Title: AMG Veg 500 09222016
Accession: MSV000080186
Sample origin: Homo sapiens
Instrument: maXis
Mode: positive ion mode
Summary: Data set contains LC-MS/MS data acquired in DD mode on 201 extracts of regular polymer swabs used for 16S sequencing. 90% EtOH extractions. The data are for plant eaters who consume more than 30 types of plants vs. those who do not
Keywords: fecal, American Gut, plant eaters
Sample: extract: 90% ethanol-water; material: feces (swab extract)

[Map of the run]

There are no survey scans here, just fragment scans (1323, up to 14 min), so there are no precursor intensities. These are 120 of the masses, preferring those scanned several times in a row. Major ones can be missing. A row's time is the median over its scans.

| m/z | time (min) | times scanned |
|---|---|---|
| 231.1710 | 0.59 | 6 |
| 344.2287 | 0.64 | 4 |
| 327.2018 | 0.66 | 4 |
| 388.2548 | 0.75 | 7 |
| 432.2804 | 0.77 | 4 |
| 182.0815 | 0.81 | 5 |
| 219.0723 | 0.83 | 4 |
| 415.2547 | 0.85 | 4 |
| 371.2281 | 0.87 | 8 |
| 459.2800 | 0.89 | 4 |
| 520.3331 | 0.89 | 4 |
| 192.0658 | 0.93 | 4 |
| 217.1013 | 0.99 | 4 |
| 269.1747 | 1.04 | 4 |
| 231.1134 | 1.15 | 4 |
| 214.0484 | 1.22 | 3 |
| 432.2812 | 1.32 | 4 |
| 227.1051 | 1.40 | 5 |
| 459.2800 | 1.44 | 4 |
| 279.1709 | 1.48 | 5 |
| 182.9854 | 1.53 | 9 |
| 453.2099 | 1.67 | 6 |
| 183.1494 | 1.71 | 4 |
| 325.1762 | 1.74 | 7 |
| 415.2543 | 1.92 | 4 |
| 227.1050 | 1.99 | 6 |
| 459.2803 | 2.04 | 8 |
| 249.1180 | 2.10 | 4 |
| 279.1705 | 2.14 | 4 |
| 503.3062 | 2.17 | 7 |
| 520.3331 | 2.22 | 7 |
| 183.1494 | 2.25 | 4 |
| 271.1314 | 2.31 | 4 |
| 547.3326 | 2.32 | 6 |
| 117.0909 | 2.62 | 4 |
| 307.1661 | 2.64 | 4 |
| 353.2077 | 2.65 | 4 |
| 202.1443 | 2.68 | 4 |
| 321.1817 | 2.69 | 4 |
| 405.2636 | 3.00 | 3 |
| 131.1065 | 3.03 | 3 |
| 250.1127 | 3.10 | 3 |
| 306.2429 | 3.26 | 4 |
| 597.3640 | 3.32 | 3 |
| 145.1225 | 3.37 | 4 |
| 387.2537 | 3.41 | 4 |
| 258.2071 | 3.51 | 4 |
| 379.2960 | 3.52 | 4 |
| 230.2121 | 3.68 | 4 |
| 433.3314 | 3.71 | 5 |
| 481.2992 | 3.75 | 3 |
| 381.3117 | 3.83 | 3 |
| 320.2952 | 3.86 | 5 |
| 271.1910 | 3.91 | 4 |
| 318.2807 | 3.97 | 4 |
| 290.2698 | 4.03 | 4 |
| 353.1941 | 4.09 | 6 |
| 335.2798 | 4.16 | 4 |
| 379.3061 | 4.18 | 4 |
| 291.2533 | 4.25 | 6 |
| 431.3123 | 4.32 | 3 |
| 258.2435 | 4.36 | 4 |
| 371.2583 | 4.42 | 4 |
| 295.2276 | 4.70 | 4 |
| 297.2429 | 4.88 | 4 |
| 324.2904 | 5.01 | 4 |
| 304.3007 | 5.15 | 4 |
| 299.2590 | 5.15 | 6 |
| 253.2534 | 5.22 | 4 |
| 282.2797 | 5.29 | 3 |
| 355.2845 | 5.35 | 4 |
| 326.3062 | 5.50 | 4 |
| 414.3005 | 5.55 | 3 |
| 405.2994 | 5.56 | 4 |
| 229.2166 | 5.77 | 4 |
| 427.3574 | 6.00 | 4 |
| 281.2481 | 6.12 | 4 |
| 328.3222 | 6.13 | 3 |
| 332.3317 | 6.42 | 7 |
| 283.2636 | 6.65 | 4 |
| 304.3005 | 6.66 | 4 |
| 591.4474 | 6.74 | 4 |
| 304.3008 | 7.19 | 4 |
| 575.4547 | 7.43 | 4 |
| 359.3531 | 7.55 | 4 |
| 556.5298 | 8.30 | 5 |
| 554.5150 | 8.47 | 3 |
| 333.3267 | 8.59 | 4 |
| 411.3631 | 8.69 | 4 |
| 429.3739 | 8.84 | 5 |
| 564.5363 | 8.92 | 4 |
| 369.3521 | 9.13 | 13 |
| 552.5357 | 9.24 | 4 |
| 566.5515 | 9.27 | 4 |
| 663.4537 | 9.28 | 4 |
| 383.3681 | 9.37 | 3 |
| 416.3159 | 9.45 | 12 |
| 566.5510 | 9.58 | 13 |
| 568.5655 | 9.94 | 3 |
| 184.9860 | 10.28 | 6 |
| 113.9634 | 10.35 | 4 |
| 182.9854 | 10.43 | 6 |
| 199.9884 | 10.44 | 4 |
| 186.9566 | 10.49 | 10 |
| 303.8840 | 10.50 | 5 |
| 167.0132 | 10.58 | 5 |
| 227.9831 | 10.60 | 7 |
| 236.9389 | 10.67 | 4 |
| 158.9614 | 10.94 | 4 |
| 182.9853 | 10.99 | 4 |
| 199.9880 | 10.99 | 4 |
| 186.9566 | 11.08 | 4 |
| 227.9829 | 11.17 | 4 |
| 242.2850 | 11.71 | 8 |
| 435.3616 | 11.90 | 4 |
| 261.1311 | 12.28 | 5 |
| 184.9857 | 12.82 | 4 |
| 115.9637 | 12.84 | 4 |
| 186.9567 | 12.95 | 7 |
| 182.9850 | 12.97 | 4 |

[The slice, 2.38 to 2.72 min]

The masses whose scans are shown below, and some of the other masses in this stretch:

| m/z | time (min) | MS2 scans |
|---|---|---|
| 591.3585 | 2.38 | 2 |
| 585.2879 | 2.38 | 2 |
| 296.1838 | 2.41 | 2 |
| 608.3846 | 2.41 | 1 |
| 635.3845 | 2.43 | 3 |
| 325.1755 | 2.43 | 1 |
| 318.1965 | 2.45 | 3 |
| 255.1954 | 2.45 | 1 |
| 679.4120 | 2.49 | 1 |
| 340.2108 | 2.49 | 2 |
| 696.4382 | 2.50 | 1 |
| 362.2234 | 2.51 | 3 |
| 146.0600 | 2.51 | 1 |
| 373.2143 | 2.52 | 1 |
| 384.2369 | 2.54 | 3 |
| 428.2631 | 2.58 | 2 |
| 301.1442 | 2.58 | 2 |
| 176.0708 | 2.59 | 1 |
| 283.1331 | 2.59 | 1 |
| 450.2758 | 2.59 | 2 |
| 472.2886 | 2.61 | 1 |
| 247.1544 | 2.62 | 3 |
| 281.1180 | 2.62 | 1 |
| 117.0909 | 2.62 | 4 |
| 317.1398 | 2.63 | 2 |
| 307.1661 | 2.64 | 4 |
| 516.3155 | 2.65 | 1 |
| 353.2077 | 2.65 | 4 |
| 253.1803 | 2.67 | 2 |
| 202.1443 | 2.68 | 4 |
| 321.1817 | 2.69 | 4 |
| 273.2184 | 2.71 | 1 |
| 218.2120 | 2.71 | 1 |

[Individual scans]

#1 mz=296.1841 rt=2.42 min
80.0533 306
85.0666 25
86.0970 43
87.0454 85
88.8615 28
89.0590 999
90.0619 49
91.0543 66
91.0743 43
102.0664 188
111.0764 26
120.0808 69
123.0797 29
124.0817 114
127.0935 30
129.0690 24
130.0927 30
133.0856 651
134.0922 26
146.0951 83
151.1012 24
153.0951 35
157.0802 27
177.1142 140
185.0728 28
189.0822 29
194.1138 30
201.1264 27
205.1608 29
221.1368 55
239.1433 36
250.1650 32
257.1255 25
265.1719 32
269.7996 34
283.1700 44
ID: Low-mass fragments fit 133.0856 C6H13O3+, 120.0808 C8H10N+, 91.0543 C7H7+, 89.0590 C4H9O2+. Commonly read as 133.0856 (polyethylene glycol unit), 89.0590 (polyethylene glycol unit), though other structures fit.

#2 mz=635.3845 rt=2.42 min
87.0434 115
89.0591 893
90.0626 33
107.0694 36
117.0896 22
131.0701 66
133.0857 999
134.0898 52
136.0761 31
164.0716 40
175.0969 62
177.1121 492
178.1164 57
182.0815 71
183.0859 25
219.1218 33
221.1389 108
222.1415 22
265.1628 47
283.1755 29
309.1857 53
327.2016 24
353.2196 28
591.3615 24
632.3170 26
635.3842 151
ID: Likely HO-PEG14-OH, OCCOCCOCCOCCOCCOCCOCCOCCOCCOCCOCCOCCOCCOCCO (C28H58O15, [M+H]+). Class: Organooxygen compounds.
Structure candidates for C28H58O15 [M+H]+, most likely first: HO-PEG14-OH, OCCOCCOCCOCCOCCOCCOCCOCCOCCOCCOCCOCCOCCOCCO: 0.80 | something else: 0.20
Peak assignments: m/z 87.0434 C4H7O2+ | m/z 89.0591 C4H9O2+ from *CCOCCO | m/z 131.0701 C6H11O3+ | m/z 133.0857 C6H13O3+ from *CCOCCOCCO | m/z 175.0969 C8H15O4+ | m/z 177.1121 C8H17O4+ from *CCOCCOCCOCCO | m/z 221.1389 C10H21O5+ from *CCOCCOCCOCCOCCO | m/z 309.1857 C21H25O2+ | m/z 635.3842 precursor

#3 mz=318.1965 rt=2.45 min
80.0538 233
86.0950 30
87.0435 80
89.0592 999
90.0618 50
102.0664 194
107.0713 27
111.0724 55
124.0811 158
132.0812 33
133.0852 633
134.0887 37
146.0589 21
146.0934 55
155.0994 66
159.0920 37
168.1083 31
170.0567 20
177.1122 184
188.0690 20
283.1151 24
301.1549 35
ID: Low-mass fragments fit 89.0592 C4H9O2+, 87.0435 C4H7O2+. Commonly read as 89.0592 (polyethylene glycol unit), though other structures fit.

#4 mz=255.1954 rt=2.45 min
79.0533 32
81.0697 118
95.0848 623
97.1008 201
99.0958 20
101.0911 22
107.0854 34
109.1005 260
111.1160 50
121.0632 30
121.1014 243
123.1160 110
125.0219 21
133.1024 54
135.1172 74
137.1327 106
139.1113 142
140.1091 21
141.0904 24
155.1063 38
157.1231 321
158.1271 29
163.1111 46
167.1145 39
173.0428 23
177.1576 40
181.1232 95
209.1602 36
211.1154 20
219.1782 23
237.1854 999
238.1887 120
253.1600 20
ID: Ion C15H27O3+, likely [M+H]+ of C15H26O3; structure open.
Peak assignments: m/z 81.0697 C6H9+ (loss of C9H18O3) | m/z 95.0848 C7H11+ (loss of C8H16O3) | m/z 97.1008 C7H13+ (loss of C8H14O3) | m/z 109.1005 C8H13+ (loss of C7H14O3) | m/z 111.1160 C8H15+ (loss of C7H12O3) | m/z 121.1014 C9H13+ (loss of C6H14O3) | m/z 123.1160 C9H15+ (loss of C6H12O3) | m/z 135.1172 C10H15+ (loss of C5H12O3) | m/z 137.1327 C10H17+ (loss of C5H10O3) | m/z 139.1113 C9H15O+ (loss of C6H12O2) | m/z 157.1231 C9H17O2+ (loss of C6H10O) | m/z 237.1854 C15H25O2+ (loss of H2O)

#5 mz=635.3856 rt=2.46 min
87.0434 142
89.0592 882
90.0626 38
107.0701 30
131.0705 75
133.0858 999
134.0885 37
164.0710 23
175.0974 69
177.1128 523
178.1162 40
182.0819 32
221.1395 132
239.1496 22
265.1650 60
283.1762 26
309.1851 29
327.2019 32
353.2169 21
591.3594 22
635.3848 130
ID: Likely HO-PEG14-OH, OCCOCCOCCOCCOCCOCCOCCOCCOCCOCCOCCOCCOCCOCCO (C28H58O15, [M+H]+). Class: Organooxygen compounds.
Structure candidates for C28H58O15 [M+H]+, most likely first: HO-PEG14-OH, OCCOCCOCCOCCOCCOCCOCCOCCOCCOCCOCCOCCOCCOCCO: 0.81 | something else: 0.19
Peak assignments: m/z 87.0434 C4H7O2+ | m/z 89.0592 C4H9O2+ from *CCOCCO | m/z 131.0705 C6H11O3+ | m/z 133.0858 C6H13O3+ from *CCOCCOCCO | m/z 177.1128 C8H17O4+ from *CCOCCOCCOCCO | m/z 265.1650 C12H25O6+ from *CCOCCOCCOCCOCCOCCO | m/z 635.3848 precursor

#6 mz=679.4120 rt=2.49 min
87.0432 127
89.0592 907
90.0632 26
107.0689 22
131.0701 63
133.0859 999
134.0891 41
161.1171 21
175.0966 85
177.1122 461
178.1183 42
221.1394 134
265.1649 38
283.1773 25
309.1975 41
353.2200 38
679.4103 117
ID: Composition C30H63O16+; not identified further.
Peak assignments: m/z 87.0432 C4H7O2+ | m/z 89.0592 C4H9O2+ | m/z 131.0701 C6H11O3+ | m/z 133.0859 C6H13O3+ | m/z 175.0966 C8H15O4+ | m/z 177.1122 C8H17O4+ | m/z 679.4103 precursor

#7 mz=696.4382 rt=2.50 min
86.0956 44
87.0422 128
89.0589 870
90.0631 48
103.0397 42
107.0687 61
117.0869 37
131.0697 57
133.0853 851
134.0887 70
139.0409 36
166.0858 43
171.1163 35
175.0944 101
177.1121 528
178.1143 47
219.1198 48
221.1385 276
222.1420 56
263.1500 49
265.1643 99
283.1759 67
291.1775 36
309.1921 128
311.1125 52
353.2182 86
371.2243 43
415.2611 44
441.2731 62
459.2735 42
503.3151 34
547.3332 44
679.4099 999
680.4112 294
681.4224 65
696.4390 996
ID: Likely HO-PEG15-OH, OCCOCCOCCOCCOCCOCCOCCOCCOCCOCCOCCOCCOCCOCCOCCO (C30H62O16, [M+NH4]+).
Structure candidates for C30H62O16 [M+NH4]+, most likely first: HO-PEG15-OH, OCCOCCOCCOCCOCCOCCOCCOCCOCCOCCOCCOCCOCCOCCOCCO: 0.74 | something else: 0.26
Peak assignments: m/z 89.0589 C4H9O2+ from *CCOCCO | m/z 103.0397 C4H7O3+ | m/z 131.0697 C6H11O3+ | m/z 133.0853 C6H13O3+ from *CCOCCOCCO | m/z 166.0858 C9H12NO2+ | m/z 177.1121 C8H17O4+ from *CCOCCOCCOCCO | m/z 221.1385 C10H21O5+ from *CCOCCOCCOCCOCCO | m/z 265.1643 C12H25O6+ from *CCOCCOCCOCCOCCOCCO | m/z 283.1759 C12H27O7+ from *OCCOCCOCCOCCOCCOCCO | m/z 309.1921 C17H27NO4+• | m/z 311.1125 C15H19O7+ | m/z 353.2182 C16H33O8+ from *CCOCCOCCOCCOCCOCCOCCOCCO | m/z 547.3332 C24H51O13+ from *OCCOCCOCCOCCOCCOCCOCCOCCOCCOCCOCCOCCO | m/z 679.4099 C30H63O16+ (loss of NH3) | m/z 696.4390 precursor

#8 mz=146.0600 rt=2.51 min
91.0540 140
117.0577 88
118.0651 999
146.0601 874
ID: Composition C9H8NO+; not identified further.
Peak assignments: m/z 91.0540 C7H7+ (loss of C2HNO) | m/z 118.0651 C8H8N+ (loss of CO) | m/z 146.0601 precursor

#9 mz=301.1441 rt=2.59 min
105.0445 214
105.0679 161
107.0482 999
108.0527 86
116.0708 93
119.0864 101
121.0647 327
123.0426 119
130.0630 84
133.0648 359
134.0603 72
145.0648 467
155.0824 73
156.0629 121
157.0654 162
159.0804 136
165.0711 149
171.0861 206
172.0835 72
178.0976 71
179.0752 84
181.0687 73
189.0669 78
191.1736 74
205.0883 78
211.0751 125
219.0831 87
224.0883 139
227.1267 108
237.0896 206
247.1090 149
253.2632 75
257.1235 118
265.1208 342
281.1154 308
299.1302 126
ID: Composition C18H21O4+; not identified further.
Peak assignments: m/z 107.0482 C7H7O+ (loss of C11H14O3) | m/z 121.0647 C8H9O+ (loss of C10H12O3) | m/z 133.0648 C9H9O+ (loss of C9H12O3) | m/z 145.0648 C10H9O+ (loss of C8H12O3) | m/z 157.0654 C11H9O+ (loss of C7H12O3) | m/z 159.0804 C11H11O+ (loss of C7H10O3) | m/z 211.0751 C14H11O2+ (loss of C4H10O2)

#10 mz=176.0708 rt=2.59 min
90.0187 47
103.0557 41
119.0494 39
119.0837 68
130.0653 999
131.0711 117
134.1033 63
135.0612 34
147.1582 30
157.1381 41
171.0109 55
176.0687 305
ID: Mass differences fit CH2O2 to 130.0653. Low-mass fragments fit 130.0653 C9H8N+. Commonly read as 130.0653 (indole methylene), though other structures fit. Ranked ion formulas (unconfirmed): C10H10NO2+ 0.92. The first would be C10H9NO2 as [M+H]+.

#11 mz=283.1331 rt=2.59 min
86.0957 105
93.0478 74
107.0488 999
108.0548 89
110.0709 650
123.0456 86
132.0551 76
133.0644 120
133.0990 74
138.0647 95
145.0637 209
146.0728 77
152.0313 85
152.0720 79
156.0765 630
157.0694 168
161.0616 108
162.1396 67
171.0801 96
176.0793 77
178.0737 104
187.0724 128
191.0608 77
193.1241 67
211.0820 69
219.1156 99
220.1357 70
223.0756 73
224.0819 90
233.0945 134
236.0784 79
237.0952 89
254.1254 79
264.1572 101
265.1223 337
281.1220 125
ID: Mass differences fit H2O to 265.1223. Low-mass fragments fit 132.0551 C7H6N3+, 110.0709 C5H8N3+, 86.0957 C5H12N+. Commonly read as 110.0709 (histidine immonium), though other structures fit.

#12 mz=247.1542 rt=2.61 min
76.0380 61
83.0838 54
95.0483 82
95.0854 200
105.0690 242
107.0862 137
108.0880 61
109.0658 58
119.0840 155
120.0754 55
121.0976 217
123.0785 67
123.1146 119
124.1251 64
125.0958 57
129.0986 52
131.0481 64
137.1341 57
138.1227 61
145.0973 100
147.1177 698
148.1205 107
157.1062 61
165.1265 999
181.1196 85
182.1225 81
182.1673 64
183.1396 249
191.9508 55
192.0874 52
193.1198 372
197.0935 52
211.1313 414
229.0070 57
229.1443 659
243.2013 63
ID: Ion C12H23O5+, likely [M+H]+ of C12H22O5; structure open. This scan alone may not settle the call.
Structure candidates for C12H22O5 [M+H]+, most likely first: 3-hydroxydodecanedioic acid, O=C(O)CCCCCCCCC(O)CC(=O)O: 0.09 | 5-hydroxydodecanedioic acid, O=C(O)CCCCCCC(O)CCCC(=O)O: 0.04 | 2-hydroxydodecanedioic acid, O=C(O)CCCCCCCCCC(O)C(=O)O: 0.04 | something else: 0.83
Peak assignments: m/z 95.0483 C6H7O+ | m/z 95.0854 C7H11+ (loss of C5H12O5) | m/z 105.0690 C8H9+ | m/z 107.0862 C8H11+ | m/z 125.0958 C8H13O+ (loss of C4H10O4) | m/z 131.0481 C9H7O+ | m/z 147.1177 C11H15+ | m/z 165.1265 C11H17O+ | m/z 229.1443 C12H21O4+ (loss of H2O)

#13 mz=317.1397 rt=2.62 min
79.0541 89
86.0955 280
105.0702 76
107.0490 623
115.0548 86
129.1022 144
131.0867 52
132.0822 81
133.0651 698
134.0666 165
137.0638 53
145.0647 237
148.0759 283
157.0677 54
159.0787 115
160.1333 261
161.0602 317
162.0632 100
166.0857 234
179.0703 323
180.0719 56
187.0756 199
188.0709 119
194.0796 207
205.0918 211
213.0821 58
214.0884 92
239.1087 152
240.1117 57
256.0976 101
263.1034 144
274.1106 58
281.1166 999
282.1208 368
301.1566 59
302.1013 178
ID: Low-mass fragments fit 160.1333 C8H18NO2+, 115.0548 C9H7+, 107.0490 C7H7O+, 105.0702 C8H9+, 79.0541 C6H7+.

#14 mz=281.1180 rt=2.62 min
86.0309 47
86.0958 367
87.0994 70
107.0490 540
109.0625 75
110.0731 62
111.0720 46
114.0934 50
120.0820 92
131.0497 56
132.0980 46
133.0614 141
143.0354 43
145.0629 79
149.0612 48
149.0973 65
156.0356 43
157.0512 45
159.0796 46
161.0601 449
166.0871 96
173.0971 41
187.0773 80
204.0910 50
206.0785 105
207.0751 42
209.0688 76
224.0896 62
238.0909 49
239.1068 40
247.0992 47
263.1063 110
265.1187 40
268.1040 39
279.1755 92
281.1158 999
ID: Mass differences fit H2O to 263.1063. Low-mass fragments fit 107.0490 C7H7O+.

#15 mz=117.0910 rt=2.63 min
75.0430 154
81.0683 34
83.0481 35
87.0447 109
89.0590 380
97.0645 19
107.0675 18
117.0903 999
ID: Ion C6H13O2+, likely [M+H]+ of C6H12O2; structure open.
Structure candidates for C6H12O2 [M+H]+, most likely first: hexanoate, CCCCCC(=O)O: 0.37 | 4-Methylvaleric acid, CC(C)CCC(=O)O: 0.07 | 2-Methylvaleric Acid, CCCC(C)C(=O)O: 0.04 | 2,2-dimethylbutyric acid, CCC(C)(C)C(=O)O: 0.03 | 2-ethylbutyric acid, CCC(CC)C(=O)O: 0.03 | something else: 0.46
Peak assignments: m/z 75.0430 C3H7O2+ (loss of C3H6) | m/z 83.0481 C5H7O+ | m/z 87.0447 C4H7O2+ (loss of C2H6) | m/z 89.0590 C4H9O2+ (loss of C2H4) | m/z 117.0903 precursor

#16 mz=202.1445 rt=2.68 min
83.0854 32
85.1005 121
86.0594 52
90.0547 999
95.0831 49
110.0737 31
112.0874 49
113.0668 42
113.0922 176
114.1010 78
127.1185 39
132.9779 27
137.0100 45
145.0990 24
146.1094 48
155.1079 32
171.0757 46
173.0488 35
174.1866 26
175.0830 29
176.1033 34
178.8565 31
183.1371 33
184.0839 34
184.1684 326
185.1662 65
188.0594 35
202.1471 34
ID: Ion C10H20NO3+, likely [M+H]+ of C10H19NO3; structure open. Class: Carboxylic acids and derivatives.
Structure candidates for C10H19NO3 [M+H]+, most likely first: 2-(heptanoylamino)propanoic acid, CCCCCCC(=O)NC(C)C(=O)O (in silico): 0.10 | 2-(5-methylhexanoylamino)propanoic acid, CC(C)CCCC(=O)NC(C)C(=O)O: 0.08 | something else: 0.82
Peak assignments: m/z 85.1005 C6H13+ (loss of C4H7NO3) | m/z 86.0594 C4H8NO+ (loss of C6H12O2) | m/z 90.0547 C3H8NO2+ (loss of C7H12O)

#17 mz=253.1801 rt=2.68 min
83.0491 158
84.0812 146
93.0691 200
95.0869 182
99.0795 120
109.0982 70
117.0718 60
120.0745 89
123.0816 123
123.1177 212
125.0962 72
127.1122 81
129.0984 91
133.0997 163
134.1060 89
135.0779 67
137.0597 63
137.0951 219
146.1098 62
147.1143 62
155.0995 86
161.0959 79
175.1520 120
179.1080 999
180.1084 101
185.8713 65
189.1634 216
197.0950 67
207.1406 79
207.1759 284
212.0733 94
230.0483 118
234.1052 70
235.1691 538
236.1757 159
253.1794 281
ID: Mass differences fit H2O to 235.1691, CH2O2 + H2O to 189.1634. Low-mass fragments fit 127.1122 C8H15O+, 125.0962 C8H13O+, 93.0691 C7H9+, 83.0491 C5H7O+.

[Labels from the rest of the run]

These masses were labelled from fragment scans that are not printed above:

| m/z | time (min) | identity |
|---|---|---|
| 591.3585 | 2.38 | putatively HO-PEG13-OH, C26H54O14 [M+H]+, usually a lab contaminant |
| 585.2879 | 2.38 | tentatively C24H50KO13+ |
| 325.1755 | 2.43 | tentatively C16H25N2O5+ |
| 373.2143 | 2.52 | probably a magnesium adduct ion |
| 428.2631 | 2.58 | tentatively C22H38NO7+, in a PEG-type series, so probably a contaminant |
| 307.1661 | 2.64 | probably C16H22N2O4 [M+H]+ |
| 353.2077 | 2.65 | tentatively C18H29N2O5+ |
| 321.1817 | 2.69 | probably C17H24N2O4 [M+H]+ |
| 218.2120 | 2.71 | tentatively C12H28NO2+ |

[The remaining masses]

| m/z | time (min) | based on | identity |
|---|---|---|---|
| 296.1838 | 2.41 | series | probably a PEG-type polymer or detergent, one of a series with steps of C2H4O |
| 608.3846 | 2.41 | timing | probably [M+NH4]+ of the molecule that gives 591.3585 (putatively HO-PEG13-OH), usually a lab contaminant |
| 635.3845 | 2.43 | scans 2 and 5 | likely HO-PEG14-OH, C28H58O15 [M+H]+, usually a lab contaminant |
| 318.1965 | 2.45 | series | probably a PEG-type polymer or detergent, one of a series with steps of C2H4O |
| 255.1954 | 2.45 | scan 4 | probably C15H26O3 [M+H]+ |
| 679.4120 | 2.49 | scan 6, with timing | probably [M+H]+ of the molecule that gives 696.4382 (likely HO-PEG15-OH), usually a lab contaminant |
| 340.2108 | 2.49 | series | probably a PEG-type polymer or detergent, one of a series with steps of C2H4O |
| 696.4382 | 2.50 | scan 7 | likely HO-PEG15-OH, C30H62O16 [M+NH4]+, usually a lab contaminant |
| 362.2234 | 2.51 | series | probably a PEG-type polymer or detergent, one of a series with steps of C2H4O |
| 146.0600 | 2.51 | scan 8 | C9H8NO+ |
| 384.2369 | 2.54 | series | probably a PEG-type polymer or detergent, one of a series with steps of C2H4O |
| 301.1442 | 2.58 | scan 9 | C18H21O4+ |
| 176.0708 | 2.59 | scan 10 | unknown |
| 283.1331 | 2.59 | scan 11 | unknown |
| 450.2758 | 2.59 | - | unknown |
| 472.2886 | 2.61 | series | probably a PEG-type polymer or detergent, one of a series with steps of C2H4O |
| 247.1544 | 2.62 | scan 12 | probably C12H22O5 [M+H]+ |
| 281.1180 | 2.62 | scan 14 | unknown |
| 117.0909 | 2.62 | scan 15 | probably C6H12O2 [M+H]+ |
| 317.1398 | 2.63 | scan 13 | unknown |
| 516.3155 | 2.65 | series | probably a PEG-type polymer or detergent, one of a series with steps of C2H4O |
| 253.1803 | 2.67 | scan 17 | unknown |
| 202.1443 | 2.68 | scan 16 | probably C10H19NO3 [M+H]+ |
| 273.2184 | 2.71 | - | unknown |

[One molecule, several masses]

- At 2.38 min, 2 masses probably come from one molecule, putatively HO-PEG13-OH (C26H54O14), usually a lab contaminant: 591.3585 [M+H]+ and 608.3846 [M+NH4]+.
- At 2.50 min, 2 masses probably come from one molecule, likely HO-PEG15-OH (C30H62O16), usually a lab contaminant: 696.4382 [M+NH4]+ and 679.4120 [M+H]+.